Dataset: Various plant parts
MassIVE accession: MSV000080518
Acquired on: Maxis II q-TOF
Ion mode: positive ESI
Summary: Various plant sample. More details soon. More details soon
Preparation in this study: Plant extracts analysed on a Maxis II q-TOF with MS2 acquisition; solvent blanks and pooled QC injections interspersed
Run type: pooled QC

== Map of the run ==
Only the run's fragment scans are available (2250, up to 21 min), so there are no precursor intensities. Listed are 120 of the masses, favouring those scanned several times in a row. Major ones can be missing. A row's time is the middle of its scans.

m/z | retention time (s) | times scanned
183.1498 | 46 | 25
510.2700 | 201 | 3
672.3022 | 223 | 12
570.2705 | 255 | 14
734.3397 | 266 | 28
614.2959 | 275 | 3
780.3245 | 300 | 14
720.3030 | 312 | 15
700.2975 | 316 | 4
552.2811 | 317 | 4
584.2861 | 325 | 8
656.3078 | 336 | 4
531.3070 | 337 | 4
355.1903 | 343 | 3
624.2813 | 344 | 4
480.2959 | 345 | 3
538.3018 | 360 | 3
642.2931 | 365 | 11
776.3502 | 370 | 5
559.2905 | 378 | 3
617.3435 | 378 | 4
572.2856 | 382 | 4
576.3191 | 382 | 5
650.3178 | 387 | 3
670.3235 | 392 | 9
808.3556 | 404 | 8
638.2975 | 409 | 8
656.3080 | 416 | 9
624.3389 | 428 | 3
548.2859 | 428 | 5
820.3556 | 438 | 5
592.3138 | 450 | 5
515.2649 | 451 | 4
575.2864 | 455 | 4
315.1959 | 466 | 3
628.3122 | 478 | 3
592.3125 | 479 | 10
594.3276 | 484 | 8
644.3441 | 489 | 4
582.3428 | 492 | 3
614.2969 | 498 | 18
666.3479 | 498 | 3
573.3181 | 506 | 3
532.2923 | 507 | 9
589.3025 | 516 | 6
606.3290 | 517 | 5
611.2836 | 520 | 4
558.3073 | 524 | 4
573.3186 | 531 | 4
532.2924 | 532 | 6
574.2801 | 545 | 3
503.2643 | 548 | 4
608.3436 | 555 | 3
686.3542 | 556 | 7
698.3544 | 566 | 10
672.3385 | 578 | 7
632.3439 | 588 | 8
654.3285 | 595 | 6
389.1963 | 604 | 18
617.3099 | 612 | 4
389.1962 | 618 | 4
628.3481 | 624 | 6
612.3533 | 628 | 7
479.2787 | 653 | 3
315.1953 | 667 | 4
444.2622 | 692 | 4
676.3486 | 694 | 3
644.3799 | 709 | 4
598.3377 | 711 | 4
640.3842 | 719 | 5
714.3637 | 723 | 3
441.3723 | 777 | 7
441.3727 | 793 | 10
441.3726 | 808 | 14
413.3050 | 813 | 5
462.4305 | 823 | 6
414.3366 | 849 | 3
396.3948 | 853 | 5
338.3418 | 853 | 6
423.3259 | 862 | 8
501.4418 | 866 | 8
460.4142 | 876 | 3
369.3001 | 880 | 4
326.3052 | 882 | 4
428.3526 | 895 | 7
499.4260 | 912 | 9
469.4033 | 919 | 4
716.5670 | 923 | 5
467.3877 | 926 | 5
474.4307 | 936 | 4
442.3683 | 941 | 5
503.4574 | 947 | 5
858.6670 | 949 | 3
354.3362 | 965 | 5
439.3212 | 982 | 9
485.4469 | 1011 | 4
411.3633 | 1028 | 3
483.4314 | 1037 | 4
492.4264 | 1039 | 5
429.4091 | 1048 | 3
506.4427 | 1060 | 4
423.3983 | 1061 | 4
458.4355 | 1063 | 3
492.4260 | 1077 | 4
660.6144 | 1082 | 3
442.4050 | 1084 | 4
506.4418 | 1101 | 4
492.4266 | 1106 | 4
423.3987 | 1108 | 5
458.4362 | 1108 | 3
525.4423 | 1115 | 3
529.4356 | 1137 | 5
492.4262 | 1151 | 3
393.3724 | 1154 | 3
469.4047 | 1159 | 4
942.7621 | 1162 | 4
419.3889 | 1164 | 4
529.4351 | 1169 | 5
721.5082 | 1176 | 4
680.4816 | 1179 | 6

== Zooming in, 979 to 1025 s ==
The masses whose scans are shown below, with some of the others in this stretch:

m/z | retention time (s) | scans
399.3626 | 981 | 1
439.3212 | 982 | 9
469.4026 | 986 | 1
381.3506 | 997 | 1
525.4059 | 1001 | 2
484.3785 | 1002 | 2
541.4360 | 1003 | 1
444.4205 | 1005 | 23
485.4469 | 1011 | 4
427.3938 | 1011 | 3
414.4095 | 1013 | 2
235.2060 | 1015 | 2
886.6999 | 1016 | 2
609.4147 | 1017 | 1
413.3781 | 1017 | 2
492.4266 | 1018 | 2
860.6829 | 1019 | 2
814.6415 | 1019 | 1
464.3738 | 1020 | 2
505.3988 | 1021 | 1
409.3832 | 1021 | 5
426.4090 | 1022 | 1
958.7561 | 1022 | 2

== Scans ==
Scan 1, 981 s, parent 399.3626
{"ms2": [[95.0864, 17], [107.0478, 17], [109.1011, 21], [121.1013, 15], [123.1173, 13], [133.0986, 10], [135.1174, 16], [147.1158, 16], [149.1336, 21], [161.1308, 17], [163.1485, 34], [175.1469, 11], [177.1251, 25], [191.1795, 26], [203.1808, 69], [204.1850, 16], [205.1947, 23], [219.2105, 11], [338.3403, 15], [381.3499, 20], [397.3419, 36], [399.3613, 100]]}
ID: C28H47O+; most likely C28H46O as [M+H]+. No structure assigned.
Peaks:
399.3613 C28H47O+ precursor
381.3499 C28H45+ (loss of H2O)
219.2105 C16H27+ (loss of C12H20O)
205.1947 C15H25+ (loss of C13H22O)
203.1808 C15H23+ (loss of C13H24O)
191.1795 C14H23+
177.1251 C12H17O+
175.1469 C13H19+
163.1485 C12H19+
161.1308 C12H17+
149.1336 C11H17+
147.1158 C11H15+
135.1174 C10H15+
123.1173 C9H15+
121.1013 C9H13+
109.1011 C8H13+
107.0478 C7H7O+
95.0864 C7H11+

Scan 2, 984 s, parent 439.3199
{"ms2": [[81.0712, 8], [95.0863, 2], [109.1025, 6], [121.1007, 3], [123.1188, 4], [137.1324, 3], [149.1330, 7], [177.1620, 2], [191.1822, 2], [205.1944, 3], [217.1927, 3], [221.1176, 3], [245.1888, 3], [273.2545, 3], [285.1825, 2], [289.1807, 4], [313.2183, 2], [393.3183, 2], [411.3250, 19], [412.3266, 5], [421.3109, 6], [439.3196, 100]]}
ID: Composition C29H43O3+; not identified further.
Peaks:
439.3196 C29H43O3+ precursor
421.3109 C29H41O2+ (loss of H2O)
411.3250 C28H43O2+ (loss of CO)
393.3183 C28H41O+ (loss of CH2O2)
313.2183 C21H29O2+ (loss of C8H14O)
289.1807 C18H25O3+ (loss of C11H18)
285.1825 C19H25O2+ (loss of C10H18O)
273.2545 C20H33+ (loss of C9H10O3)
245.1888 C17H25O+ (loss of C12H18O2)
221.1176 C13H17O3+
217.1927 C16H25+
205.1944 C15H25+
177.1620 C13H21+
149.1330 C11H17+
137.1324 C10H17+
121.1007 C9H13+
109.1025 C8H13+
95.0863 C7H11+
81.0712 C6H9+
Possible structures for C29H42O3 [M+H]+ (probability):
CC(C)=CCCC(C)=CCCC(C)=CCCC1(C)CCc2c(C=O)c(O)c(C)c(C)c2O1 (17%)
CC(C)=CCCC(C)=CCCC(C)=CCCC1(C)CCc2c(C)c(OC=O)cc(C)c2O1 (3%)
CC(C)=CCCC(C)=CCCC(C)=CCCC1(C)CCc2c(C)c(O)c(C=O)c(C)c2O1 (3%)
none of these (77%)

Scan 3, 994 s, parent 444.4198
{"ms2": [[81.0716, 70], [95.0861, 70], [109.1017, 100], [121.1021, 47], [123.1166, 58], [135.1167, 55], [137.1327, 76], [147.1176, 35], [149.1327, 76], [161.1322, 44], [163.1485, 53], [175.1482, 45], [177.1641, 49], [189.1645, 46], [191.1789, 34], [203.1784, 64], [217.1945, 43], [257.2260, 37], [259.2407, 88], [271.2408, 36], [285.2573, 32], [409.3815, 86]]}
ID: C30H54NO+; most likely C30H50O as [M+NH4]+. No structure assigned.
Peaks:
409.3815 C30H49+ (loss of H2O + NH3)
285.2573 C21H33+ (loss of C9H21NO)
271.2408 C20H31+ (loss of C10H23NO)
259.2407 C19H31+ (loss of C11H23NO)
257.2260 C19H29+ (loss of C11H25NO)
217.1945 C16H25+
203.1784 C15H23+
191.1789 C14H23+
189.1645 C14H21+
177.1641 C13H21+
175.1482 C13H19+
163.1485 C12H19+
161.1322 C12H17+
149.1327 C11H17+
147.1176 C11H15+
137.1327 C10H17+
135.1167 C10H15+
123.1166 C9H15+
121.1021 C9H13+
109.1017 C8H13+
95.0861 C7H11+
81.0716 C6H9+
Possible structures (probability):
2,3-Oxidosqualene, CC(C)=CCCC(C)=CCCC(C)=CCCC=C(C)CCC=C(C)CCC1OC1(C)C as [M+NH4]+ (18%)
C=CC(C)(O)CCC=C(C)CCC=C(C)CCC=C(C)CCC=C(C)CCC=C(C)C as [M+NH4]+ (4%)
12-hydroxysqualene, CC(C)=CCCC(C)=CCCC(C)=CCC(O)C=C(C)CCC=C(C)CCC=C(C)C as [M+NH4]+ (3%)
CC(C)=CCCC(C)(O)C1CCC2(C)C1CCC1C3(C)CCC(N)C(C)(C)C3CCC12C as [M+H]+ (3%)
none of these (72%)

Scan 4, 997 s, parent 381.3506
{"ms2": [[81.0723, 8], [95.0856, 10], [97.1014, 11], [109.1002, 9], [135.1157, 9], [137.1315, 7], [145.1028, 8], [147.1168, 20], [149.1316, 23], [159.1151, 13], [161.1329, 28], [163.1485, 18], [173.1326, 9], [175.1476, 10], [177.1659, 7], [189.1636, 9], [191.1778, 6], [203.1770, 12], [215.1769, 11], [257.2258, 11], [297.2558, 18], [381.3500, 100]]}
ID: Composition C28H45+; not identified further.
Peaks:
381.3500 C28H45+ precursor
297.2558 C22H33+ (loss of C6H12)
257.2258 C19H29+ (loss of C9H16)
215.1769 C16H23+ (loss of C12H22)
203.1770 C15H23+ (loss of C13H22)
191.1778 C14H23+ (loss of C14H22)
189.1636 C14H21+ (loss of C14H24)
175.1476 C13H19+
173.1326 C13H17+
163.1485 C12H19+
161.1329 C12H17+
159.1151 C12H15+
149.1316 C11H17+
147.1168 C11H15+
137.1315 C10H17+
135.1157 C10H15+
109.1002 C8H13+
97.1014 C7H13+
95.0856 C7H11+
Possible structures (probability):
24-Methylenecholesterol, C=C(CCC(C)C1CCC2C3CC=C4CC(O)CCC4(C)C3CCC12C)C(C)C as [M+H-H2O]+ (7%)
CC(CC1=CCCCC1)C1CCC2C3CC=C4CCCCC4(C)C3CCC12C as [M+H]+ (4%)
CC(C=CC(C)C(C)C)=C1CCC2C3CC=C4CCCCC4(C)C3CCC12C as [M+H]+ (3%)
CCC(C)(O)CCCC(C)C1CCC2C3CC=C4CC(O)CCC4(C)C3CCC12C as [M+H-2H2O]+ (3%)
none of these (83%)

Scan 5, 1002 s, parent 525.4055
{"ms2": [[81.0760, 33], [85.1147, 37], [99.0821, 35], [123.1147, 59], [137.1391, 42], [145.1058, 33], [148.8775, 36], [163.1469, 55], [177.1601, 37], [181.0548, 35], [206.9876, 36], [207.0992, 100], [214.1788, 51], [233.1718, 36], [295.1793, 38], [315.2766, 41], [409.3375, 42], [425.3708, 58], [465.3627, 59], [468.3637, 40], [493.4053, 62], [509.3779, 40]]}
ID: Composition C33H53N2O3+; not identified further. Another ion of the same compound would help confirm this.
Peaks:
509.3779 C32H49N2O3+ (loss of CH4)
425.3708 C25H49N2O3+ (loss of C8H4)
409.3375 C24H45N2O3+ (loss of C9H8)
315.2766 C21H35N2+
295.1793 C19H23N2O+
214.1788 C12H24NO2+
207.0992 C12H15O3+
177.1601 C8H21N2O2+
163.1469 C12H19+
123.1147 C9H15+
99.0821 C6H11O+

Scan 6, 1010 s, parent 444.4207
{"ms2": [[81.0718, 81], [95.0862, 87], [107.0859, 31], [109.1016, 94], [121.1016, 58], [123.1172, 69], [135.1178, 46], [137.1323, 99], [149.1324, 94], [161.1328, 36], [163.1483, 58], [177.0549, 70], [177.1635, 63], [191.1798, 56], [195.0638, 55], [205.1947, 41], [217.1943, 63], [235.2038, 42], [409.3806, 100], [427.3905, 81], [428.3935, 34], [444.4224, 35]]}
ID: C30H54NO+; most likely C30H50O as [M+NH4]+. No structure assigned.
Peaks:
444.4224 C30H54NO+ precursor
427.3905 C30H51O+ (loss of NH3)
409.3806 C30H49+ (loss of H2O + NH3)
235.2038 C16H27O+
217.1943 C16H25+
205.1947 C15H25+
191.1798 C14H23+
177.1635 C13H21+
163.1483 C12H19+
161.1328 C12H17+
149.1324 C11H17+
137.1323 C10H17+
135.1178 C10H15+
123.1172 C9H15+
121.1016 C9H13+
109.1016 C8H13+
107.0859 C8H11+
95.0862 C7H11+
Possible structures (probability):
2,3-Oxidosqualene, CC(C)=CCCC(C)=CCCC(C)=CCCC=C(C)CCC=C(C)CCC1OC1(C)C as [M+NH4]+ (18%)
C=CC(C)(O)CCC=C(C)CCC=C(C)CCC=C(C)CCC=C(C)CCC=C(C)C as [M+NH4]+ (4%)
12-hydroxysqualene, CC(C)=CCCC(C)=CCCC(C)=CCC(O)C=C(C)CCC=C(C)CCC=C(C)C as [M+NH4]+ (3%)
CC(C)=CCCC(C)(O)C1CCC2(C)C1CCC1C3(C)CCC(N)C(C)(C)C3CCC12C as [M+H]+ (3%)
none of these (72%)

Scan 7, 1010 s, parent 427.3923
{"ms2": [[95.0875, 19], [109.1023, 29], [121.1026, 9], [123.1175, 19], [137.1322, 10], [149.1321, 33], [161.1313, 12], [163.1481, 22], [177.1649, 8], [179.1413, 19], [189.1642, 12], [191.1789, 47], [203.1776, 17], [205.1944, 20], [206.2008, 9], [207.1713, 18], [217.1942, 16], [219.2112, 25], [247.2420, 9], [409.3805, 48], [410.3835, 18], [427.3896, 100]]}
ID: Composition C30H51O+; not identified further. Likely class: Prenol lipids.
Peaks:
427.3896 C30H51O+ precursor
409.3805 C30H49+ (loss of H2O)
247.2420 C18H31+ (loss of C12H20O)
219.2112 C16H27+
217.1942 C16H25+
205.1944 C15H25+
203.1776 C15H23+
191.1789 C14H23+
189.1642 C14H21+
179.1413 C12H19O+
177.1649 C13H21+
163.1481 C12H19+
161.1313 C12H17+
149.1321 C11H17+
137.1322 C10H17+
123.1175 C9H15+
121.1026 C9H13+
109.1023 C8H13+

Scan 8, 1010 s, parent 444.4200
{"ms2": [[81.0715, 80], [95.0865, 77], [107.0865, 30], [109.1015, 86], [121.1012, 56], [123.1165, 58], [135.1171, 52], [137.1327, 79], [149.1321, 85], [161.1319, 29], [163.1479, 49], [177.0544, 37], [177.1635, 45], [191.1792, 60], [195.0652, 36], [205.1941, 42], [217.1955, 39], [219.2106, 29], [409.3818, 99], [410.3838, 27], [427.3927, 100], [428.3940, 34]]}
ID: Composition C30H54NO+; not identified further. Likely class: Prenol lipids.
Peaks:
427.3927 C30H51O+ (loss of NH3)
409.3818 C30H49+ (loss of H2O + NH3)
219.2106 C16H27+
217.1955 C16H25+
205.1941 C15H25+
191.1792 C14H23+
177.1635 C13H21+
163.1479 C12H19+
161.1319 C12H17+
149.1321 C11H17+
137.1327 C10H17+
135.1171 C10H15+
123.1165 C9H15+
121.1012 C9H13+
109.1015 C8H13+
107.0865 C8H11+
95.0865 C7H11+
81.0715 C6H9+

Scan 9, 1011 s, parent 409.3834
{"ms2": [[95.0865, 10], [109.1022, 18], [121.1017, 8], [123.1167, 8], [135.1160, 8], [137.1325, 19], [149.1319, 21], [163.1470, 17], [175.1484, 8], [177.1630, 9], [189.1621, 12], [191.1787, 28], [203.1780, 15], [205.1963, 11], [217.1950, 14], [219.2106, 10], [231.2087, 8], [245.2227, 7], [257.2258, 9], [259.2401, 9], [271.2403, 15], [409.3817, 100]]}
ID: Composition C30H49+; not identified further.
Peaks:
409.3817 C30H49+ precursor
271.2403 C20H31+ (loss of C10H18)
259.2401 C19H31+ (loss of C11H18)
257.2258 C19H29+ (loss of C11H20)
231.2087 C17H27+ (loss of C13H22)
219.2106 C16H27+ (loss of C14H22)
217.1950 C16H25+ (loss of C14H24)
205.1963 C15H25+
203.1780 C15H23+
191.1787 C14H23+
189.1621 C14H21+
177.1630 C13H21+
175.1484 C13H19+
163.1470 C12H19+
149.1319 C11H17+
137.1325 C10H17+
135.1160 C10H15+
123.1167 C9H15+
121.1017 C9H13+
109.1022 C8H13+
95.0865 C7H11+

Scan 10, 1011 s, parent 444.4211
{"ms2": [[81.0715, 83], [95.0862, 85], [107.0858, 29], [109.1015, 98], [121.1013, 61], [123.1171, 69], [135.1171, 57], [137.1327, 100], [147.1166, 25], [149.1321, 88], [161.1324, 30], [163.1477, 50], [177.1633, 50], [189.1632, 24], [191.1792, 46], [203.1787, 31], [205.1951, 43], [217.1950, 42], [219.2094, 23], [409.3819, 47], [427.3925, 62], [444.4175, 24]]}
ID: Composition C30H54NO+; not identified further. Likely class: Prenol lipids.
Peaks:
444.4175 C30H54NO+ precursor
427.3925 C30H51O+ (loss of NH3)
409.3819 C30H49+ (loss of H2O + NH3)
219.2094 C16H27+
217.1950 C16H25+
205.1951 C15H25+
203.1787 C15H23+
191.1792 C14H23+
189.1632 C14H21+
177.1633 C13H21+
163.1477 C12H19+
161.1324 C12H17+
149.1321 C11H17+
147.1166 C11H15+
137.1327 C10H17+
135.1171 C10H15+
123.1171 C9H15+
121.1013 C9H13+
109.1015 C8H13+
107.0858 C8H11+
95.0862 C7H11+
81.0715 C6H9+
Possible structures (probability):
2,3-Oxidosqualene, CC(C)=CCCC(C)=CCCC(C)=CCCC=C(C)CCC=C(C)CCC1OC1(C)C as [M+NH4]+ (26%)
CC(C)=CCCC(C)(O)C1CCC2(C)C1CCC1C3(C)CCC(N)C(C)(C)C3CCC12C as [M+H]+ (4%)
none of these (70%)

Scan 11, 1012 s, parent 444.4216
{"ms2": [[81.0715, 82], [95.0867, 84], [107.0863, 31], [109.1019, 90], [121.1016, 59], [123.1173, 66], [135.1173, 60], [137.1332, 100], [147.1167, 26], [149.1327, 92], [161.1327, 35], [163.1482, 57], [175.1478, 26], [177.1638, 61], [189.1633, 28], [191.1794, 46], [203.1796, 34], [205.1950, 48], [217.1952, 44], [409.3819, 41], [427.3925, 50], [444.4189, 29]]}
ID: Composition C30H54NO+; not identified further. Likely class: Prenol lipids.
Peaks:
444.4189 C30H54NO+ precursor
427.3925 C30H51O+ (loss of NH3)
409.3819 C30H49+ (loss of H2O + NH3)
217.1952 C16H25+
205.1950 C15H25+
203.1796 C15H23+
191.1794 C14H23+
189.1633 C14H21+
177.1638 C13H21+
175.1478 C13H19+
163.1482 C12H19+
161.1327 C12H17+
149.1327 C11H17+
147.1167 C11H15+
137.1332 C10H17+
135.1173 C10H15+
123.1173 C9H15+
121.1016 C9H13+
109.1019 C8H13+
107.0863 C8H11+
95.0867 C7H11+
81.0715 C6H9+
Possible structures (probability):
2,3-Oxidosqualene, CC(C)=CCCC(C)=CCCC(C)=CCCC=C(C)CCC=C(C)CCC1OC1(C)C as [M+NH4]+ (26%)
CC(C)=CCCC(C)(O)C1CCC2(C)C1CCC1C3(C)CCC(N)C(C)(C)C3CCC12C as [M+H]+ (4%)
none of these (70%)

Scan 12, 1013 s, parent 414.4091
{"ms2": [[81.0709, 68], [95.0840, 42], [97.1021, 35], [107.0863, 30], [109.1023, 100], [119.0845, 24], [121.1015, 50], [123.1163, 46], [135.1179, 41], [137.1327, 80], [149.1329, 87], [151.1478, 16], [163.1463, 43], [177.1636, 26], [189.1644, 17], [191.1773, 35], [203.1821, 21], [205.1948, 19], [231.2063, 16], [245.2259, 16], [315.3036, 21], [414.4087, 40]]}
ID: Composition C29H52N+; not identified further.
Peaks:
414.4087 C29H52N+ precursor
315.3036 C23H39+ (loss of C6H13N)
245.2259 C18H29+ (loss of C11H23N)
205.1948 C15H25+
191.1773 C14H23+
189.1644 C14H21+
177.1636 C13H21+
163.1463 C12H19+
151.1478 C11H19+
149.1329 C11H17+
137.1327 C10H17+
135.1179 C10H15+
123.1163 C9H15+
121.1015 C9H13+
119.0845 C9H11+
109.1023 C8H13+
107.0863 C8H11+
97.1021 C7H13+
95.0840 C7H11+
81.0709 C6H9+

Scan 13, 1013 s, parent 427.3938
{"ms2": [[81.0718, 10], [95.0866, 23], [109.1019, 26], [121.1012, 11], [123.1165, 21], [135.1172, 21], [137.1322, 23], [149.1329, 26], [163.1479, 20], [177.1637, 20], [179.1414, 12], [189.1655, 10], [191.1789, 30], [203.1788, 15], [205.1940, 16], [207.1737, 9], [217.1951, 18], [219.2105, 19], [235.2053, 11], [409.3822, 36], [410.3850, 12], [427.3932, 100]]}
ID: Composition C30H51O+; not identified further. Likely class: Prenol lipids.
Peaks:
427.3932 C30H51O+ precursor
409.3822 C30H49+ (loss of H2O)
235.2053 C16H27O+ (loss of C14H24)
219.2105 C16H27+
217.1951 C16H25+
207.1737 C14H23O+
205.1940 C15H25+
203.1788 C15H23+
191.1789 C14H23+
189.1655 C14H21+
179.1414 C12H19O+
177.1637 C13H21+
163.1479 C12H19+
149.1329 C11H17+
137.1322 C10H17+
135.1172 C10H15+
123.1165 C9H15+
121.1012 C9H13+
109.1019 C8H13+
95.0866 C7H11+

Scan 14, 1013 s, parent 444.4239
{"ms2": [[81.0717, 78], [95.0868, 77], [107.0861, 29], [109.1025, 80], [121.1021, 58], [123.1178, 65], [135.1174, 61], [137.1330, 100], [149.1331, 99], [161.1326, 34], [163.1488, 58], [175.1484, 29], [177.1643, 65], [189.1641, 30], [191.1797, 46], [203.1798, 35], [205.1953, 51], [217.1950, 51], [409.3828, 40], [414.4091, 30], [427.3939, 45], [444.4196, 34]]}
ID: Composition C30H54NO+; not identified further. Likely class: Prenol lipids.
Peaks:
444.4196 C30H54NO+ precursor
427.3939 C30H51O+ (loss of NH3)
414.4091 C29H52N+ (loss of CH2O)
409.3828 C30H49+ (loss of H2O + NH3)
217.1950 C16H25+
205.1953 C15H25+
203.1798 C15H23+
191.1797 C14H23+
189.1641 C14H21+
177.1643 C13H21+
175.1484 C13H19+
163.1488 C12H19+
161.1326 C12H17+
149.1331 C11H17+
137.1330 C10H17+
135.1174 C10H15+
123.1178 C9H15+
121.1021 C9H13+
109.1025 C8H13+
107.0861 C8H11+
95.0868 C7H11+
Possible structures (probability):
2,3-Oxidosqualene, CC(C)=CCCC(C)=CCCC(C)=CCCC=C(C)CCC=C(C)CCC1OC1(C)C as [M+NH4]+ (26%)
CC(C)=CCCC(C)(O)C1CCC2(C)C1CCC1C3(C)CCC(N)C(C)(C)C3CCC12C as [M+H]+ (4%)
none of these (70%)

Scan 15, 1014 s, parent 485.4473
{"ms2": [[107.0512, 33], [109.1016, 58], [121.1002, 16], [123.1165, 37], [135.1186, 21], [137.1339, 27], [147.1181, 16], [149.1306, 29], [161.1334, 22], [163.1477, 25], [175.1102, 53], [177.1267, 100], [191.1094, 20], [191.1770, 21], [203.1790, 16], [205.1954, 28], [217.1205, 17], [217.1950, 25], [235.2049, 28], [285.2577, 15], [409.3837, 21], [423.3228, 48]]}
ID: Composition C32H57N2O+; not identified further. Another ion of the same compound would help confirm this.
Peaks:
409.3837 C30H49+ (loss of C2H8N2O)
285.2577 C21H33+
235.2049 C16H27O+
217.1950 C16H25+
205.1954 C15H25+
203.1790 C15H23+
191.1770 C14H23+
177.1267 C12H17O+
175.1102 C12H15O+
163.1477 C12H19+
161.1334 C12H17+
149.1306 C11H17+
147.1181 C11H15+
137.1339 C10H17+
123.1165 C9H15+
121.1002 C9H13+
109.1016 C8H13+

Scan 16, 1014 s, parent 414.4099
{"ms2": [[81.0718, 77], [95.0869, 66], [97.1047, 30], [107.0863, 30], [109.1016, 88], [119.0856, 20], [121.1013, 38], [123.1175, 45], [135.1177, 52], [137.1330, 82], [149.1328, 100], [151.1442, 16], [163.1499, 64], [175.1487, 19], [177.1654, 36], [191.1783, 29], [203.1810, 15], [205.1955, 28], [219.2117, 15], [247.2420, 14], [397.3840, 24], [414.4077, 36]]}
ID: Composition C29H52N+; not identified further.
Peaks:
414.4077 C29H52N+ precursor
397.3840 C29H49+ (loss of NH3)
247.2420 C18H31+ (loss of C11H21N)
219.2117 C16H27+ (loss of C13H25N)
205.1955 C15H25+
203.1810 C15H23+
191.1783 C14H23+
177.1654 C13H21+
175.1487 C13H19+
149.1328 C11H17+
137.1330 C10H17+
135.1177 C10H15+
123.1175 C9H15+
121.1013 C9H13+
119.0856 C9H11+
109.1016 C8H13+
107.0863 C8H11+
95.0869 C7H11+

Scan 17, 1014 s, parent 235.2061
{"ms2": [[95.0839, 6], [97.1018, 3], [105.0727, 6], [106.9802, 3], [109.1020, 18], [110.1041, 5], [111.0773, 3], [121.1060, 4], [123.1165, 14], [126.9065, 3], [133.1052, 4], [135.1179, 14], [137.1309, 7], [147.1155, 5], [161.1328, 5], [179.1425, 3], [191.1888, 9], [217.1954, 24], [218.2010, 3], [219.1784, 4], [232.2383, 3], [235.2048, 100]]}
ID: Composition C16H27O+; not identified further.
Peaks:
235.2048 C16H27O+ precursor
217.1954 C16H25+ (loss of H2O)
179.1425 C12H19O+ (loss of C4H8)
161.1328 C12H17+ (loss of C4H10O)
147.1155 C11H15+ (loss of C5H12O)
137.1309 C10H17+ (loss of C6H10O)
135.1179 C10H15+ (loss of C6H12O)
123.1165 C9H15+ (loss of C7H12O)
109.1020 C8H13+ (loss of C8H14O)
97.1018 C7H13+ (loss of C9H14O)
95.0839 C7H11+ (loss of C9H16O)

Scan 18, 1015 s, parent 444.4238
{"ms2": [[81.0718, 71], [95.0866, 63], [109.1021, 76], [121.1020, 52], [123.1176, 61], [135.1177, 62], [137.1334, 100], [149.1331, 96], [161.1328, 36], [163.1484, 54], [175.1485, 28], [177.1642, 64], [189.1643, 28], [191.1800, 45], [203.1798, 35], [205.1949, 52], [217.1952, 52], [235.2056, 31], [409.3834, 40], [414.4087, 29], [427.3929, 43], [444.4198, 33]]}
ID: Composition C30H54NO+; not identified further.
Peaks:
444.4198 C30H54NO+ precursor
427.3929 C30H51O+ (loss of NH3)
414.4087 C29H52N+ (loss of CH2O)
409.3834 C30H49+ (loss of H2O + NH3)
235.2056 C16H27O+
217.1952 C16H25+
205.1949 C15H25+
203.1798 C15H23+
191.1800 C14H23+
189.1643 C14H21+
177.1642 C13H21+
175.1485 C13H19+
163.1484 C12H19+
161.1328 C12H17+
149.1331 C11H17+
137.1334 C10H17+
135.1177 C10H15+
123.1176 C9H15+
121.1020 C9H13+
109.1021 C8H13+
95.0866 C7H11+

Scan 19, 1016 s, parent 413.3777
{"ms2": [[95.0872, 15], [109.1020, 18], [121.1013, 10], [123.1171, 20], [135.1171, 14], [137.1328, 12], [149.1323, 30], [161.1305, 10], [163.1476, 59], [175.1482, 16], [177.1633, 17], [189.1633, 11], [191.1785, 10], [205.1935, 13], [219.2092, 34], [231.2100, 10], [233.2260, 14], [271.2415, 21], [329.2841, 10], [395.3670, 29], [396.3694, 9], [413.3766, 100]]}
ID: C29H49O+; most likely C29H48O as [M+H]+. No structure assigned.
Peaks:
413.3766 C29H49O+ precursor
395.3670 C29H47+ (loss of H2O)
329.2841 C23H37O+ (loss of C6H12)
271.2415 C20H31+ (loss of C9H18O)
233.2260 C17H29+ (loss of C12H20O)
231.2100 C17H27+ (loss of C12H22O)
219.2092 C16H27+ (loss of C13H22O)
205.1935 C15H25+
191.1785 C14H23+
189.1633 C14H21+
177.1633 C13H21+
175.1482 C13H19+
163.1476 C12H19+
161.1305 C12H17+
149.1323 C11H17+
137.1328 C10H17+
135.1171 C10H15+
123.1171 C9H15+
121.1013 C9H13+
109.1020 C8H13+
95.0872 C7H11+

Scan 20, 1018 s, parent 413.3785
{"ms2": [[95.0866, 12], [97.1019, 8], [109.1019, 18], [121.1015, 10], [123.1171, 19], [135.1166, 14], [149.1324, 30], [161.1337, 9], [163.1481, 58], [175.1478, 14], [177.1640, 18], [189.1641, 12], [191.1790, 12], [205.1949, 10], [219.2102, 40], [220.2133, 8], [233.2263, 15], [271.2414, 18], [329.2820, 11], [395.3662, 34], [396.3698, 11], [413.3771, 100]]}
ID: C29H49O+; most likely C29H48O as [M+H]+. No structure assigned.
Peaks:
413.3771 C29H49O+ precursor
395.3662 C29H47+ (loss of H2O)
329.2820 C23H37O+ (loss of C6H12)
271.2414 C20H31+ (loss of C9H18O)
233.2263 C17H29+ (loss of C12H20O)
219.2102 C16H27+ (loss of C13H22O)
205.1949 C15H25+
191.1790 C14H23+
189.1641 C14H21+
177.1640 C13H21+
175.1478 C13H19+
163.1481 C12H19+
161.1337 C12H17+
149.1324 C11H17+
135.1166 C10H15+
123.1171 C9H15+
121.1015 C9H13+
109.1019 C8H13+
97.1019 C7H13+
95.0866 C7H11+

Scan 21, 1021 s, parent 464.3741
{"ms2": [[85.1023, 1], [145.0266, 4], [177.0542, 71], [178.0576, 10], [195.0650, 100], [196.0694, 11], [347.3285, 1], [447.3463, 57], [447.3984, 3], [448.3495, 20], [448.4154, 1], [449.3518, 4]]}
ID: Tentatively octadecyl (E)-3-(4-hydroxy-3-methoxyphenyl)prop-2-enoate, CCCCCCCCCCCCCCCCCCOC(=O)C=Cc1ccc(O)c(OC)c1 or a related isomer (C28H46O4, [M+NH4]+). Likely class: Cinnamic acids and derivatives.
Peaks:
447.3463 C28H47O4+ (loss of NH3)
195.0650 C10H11O4+
177.0542 C10H9O3+
Possible structures for C28H46O4 [M+NH4]+ (probability):
octadecyl (E)-3-(4-hydroxy-3-methoxyphenyl)prop-2-enoate, CCCCCCCCCCCCCCCCCCOC(=O)C=Cc1ccc(O)c(OC)c1 (23%)
COc1cc(C=CC(=O)OCCCCCCCCCCCCCCCC(C)C)ccc1O (8%)
none of these (69%)

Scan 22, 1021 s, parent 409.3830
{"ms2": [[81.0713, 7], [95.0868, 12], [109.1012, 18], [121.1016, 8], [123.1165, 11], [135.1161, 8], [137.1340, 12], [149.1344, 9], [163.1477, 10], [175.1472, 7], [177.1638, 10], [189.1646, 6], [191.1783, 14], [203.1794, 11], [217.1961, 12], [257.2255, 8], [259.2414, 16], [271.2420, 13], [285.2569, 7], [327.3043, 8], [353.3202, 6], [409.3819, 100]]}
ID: Composition C30H49+; not identified further. This scan alone may not settle the call.
Peaks:
409.3819 C30H49+ precursor
353.3202 C26H41+ (loss of C4H8)
327.3043 C24H39+ (loss of C6H10)
285.2569 C21H33+ (loss of C9H16)
271.2420 C20H31+ (loss of C10H18)
259.2414 C19H31+ (loss of C11H18)
257.2255 C19H29+ (loss of C11H20)
217.1961 C16H25+ (loss of C14H24)
203.1794 C15H23+
191.1783 C14H23+
189.1646 C14H21+
177.1638 C13H21+
175.1472 C13H19+
163.1477 C12H19+
137.1340 C10H17+
135.1161 C10H15+
123.1165 C9H15+
121.1016 C9H13+
109.1012 C8H13+
95.0868 C7H11+
81.0713 C6H9+
Possible structures for C30H52O2 [M+H-2H2O]+ (probability):
Dammarenediol II, CC(C)=CCCC(C)(O)C1CCC2(C)C1CCC1C3(C)CCC(O)C(C)(C)C3CCC12C (14%)
none of these (86%)

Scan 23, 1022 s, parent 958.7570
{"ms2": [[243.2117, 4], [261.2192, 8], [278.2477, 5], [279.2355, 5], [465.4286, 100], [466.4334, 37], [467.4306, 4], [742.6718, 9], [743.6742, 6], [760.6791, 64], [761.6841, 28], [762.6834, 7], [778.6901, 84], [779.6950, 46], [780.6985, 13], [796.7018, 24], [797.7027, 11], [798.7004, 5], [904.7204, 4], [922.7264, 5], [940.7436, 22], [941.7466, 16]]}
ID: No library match. No confident formula. Losses from the precursor: H2O to 940.7436, C6H10O5 to 796.7018, C6H12O6 to 778.6901.

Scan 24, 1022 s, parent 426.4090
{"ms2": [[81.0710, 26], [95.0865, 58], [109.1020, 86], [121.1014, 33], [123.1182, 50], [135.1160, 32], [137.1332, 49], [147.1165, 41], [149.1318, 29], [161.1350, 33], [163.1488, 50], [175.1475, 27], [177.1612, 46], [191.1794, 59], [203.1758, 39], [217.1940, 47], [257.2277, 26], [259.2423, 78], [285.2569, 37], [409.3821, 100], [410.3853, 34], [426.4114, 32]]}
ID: Composition C30H52N+; not identified further.
Peaks:
426.4114 C30H52N+ precursor
409.3821 C30H49+ (loss of NH3)
285.2569 C21H33+ (loss of C9H19N)
259.2423 C19H31+ (loss of C11H21N)
257.2277 C19H29+ (loss of C11H23N)
217.1940 C16H25+
191.1794 C14H23+
175.1475 C13H19+
163.1488 C12H19+
149.1318 C11H17+
147.1165 C11H15+
137.1332 C10H17+
135.1160 C10H15+
123.1182 C9H15+
121.1014 C9H13+
109.1020 C8H13+
95.0865 C7H11+
81.0710 C6H9+

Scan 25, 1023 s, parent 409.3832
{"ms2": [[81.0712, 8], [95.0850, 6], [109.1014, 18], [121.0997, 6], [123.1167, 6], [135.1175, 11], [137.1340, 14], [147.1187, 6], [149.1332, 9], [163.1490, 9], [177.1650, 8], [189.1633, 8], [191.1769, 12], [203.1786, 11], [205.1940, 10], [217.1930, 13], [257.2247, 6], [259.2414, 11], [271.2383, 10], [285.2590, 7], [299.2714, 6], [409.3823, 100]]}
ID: Composition C30H49+; not identified further.
Peaks:
299.2714 C22H35+ (loss of C8H14)
285.2590 C21H33+ (loss of C9H16)
271.2383 C20H31+ (loss of C10H18)
259.2414 C19H31+ (loss of C11H18)
257.2247 C19H29+ (loss of C11H20)
217.1930 C16H25+ (loss of C14H24)
205.1940 C15H25+
203.1786 C15H23+
191.1769 C14H23+
189.1633 C14H21+
177.1650 C13H21+
163.1490 C12H19+
149.1332 C11H17+
137.1340 C10H17+
135.1175 C10H15+
123.1167 C9H15+
121.0997 C9H13+
109.1014 C8H13+
95.0850 C7H11+
81.0712 C6H9+

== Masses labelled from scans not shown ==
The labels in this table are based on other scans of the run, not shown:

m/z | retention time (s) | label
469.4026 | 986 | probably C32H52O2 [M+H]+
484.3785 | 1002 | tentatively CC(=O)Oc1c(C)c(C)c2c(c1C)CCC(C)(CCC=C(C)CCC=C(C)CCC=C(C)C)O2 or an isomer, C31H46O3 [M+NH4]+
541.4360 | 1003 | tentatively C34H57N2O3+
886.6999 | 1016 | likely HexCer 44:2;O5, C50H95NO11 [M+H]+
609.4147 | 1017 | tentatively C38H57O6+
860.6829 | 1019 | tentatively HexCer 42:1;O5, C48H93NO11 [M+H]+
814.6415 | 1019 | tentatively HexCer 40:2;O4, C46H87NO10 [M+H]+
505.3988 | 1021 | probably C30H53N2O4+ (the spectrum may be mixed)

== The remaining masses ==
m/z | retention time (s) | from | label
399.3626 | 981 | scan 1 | probably C28H46O [M+H]+
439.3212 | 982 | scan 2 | C29H43O3+
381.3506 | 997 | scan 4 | C28H45+
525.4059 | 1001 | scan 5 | probably C33H53N2O3+
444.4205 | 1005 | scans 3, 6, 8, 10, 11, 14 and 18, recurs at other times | probably C30H50O [M+NH4]+ (perhaps background, or a peak's tail)
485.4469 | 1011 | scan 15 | probably C32H57N2O+
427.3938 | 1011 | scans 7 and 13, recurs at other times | C30H51O+ (perhaps background, or a peak's tail)
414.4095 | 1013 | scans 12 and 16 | C29H52N+
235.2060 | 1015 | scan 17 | C16H27O+
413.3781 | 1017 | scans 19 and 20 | probably C29H48O [M+H]+
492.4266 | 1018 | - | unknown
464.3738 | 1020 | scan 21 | tentatively octadecyl (E)-3-(4-hydroxy-3-methoxyphenyl)prop-2-enoate or an isomer, C28H46O4 [M+NH4]+
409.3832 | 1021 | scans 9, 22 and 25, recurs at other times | C30H49+ (perhaps background, or a peak's tail)
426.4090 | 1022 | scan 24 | C30H52N+
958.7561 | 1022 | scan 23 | unknown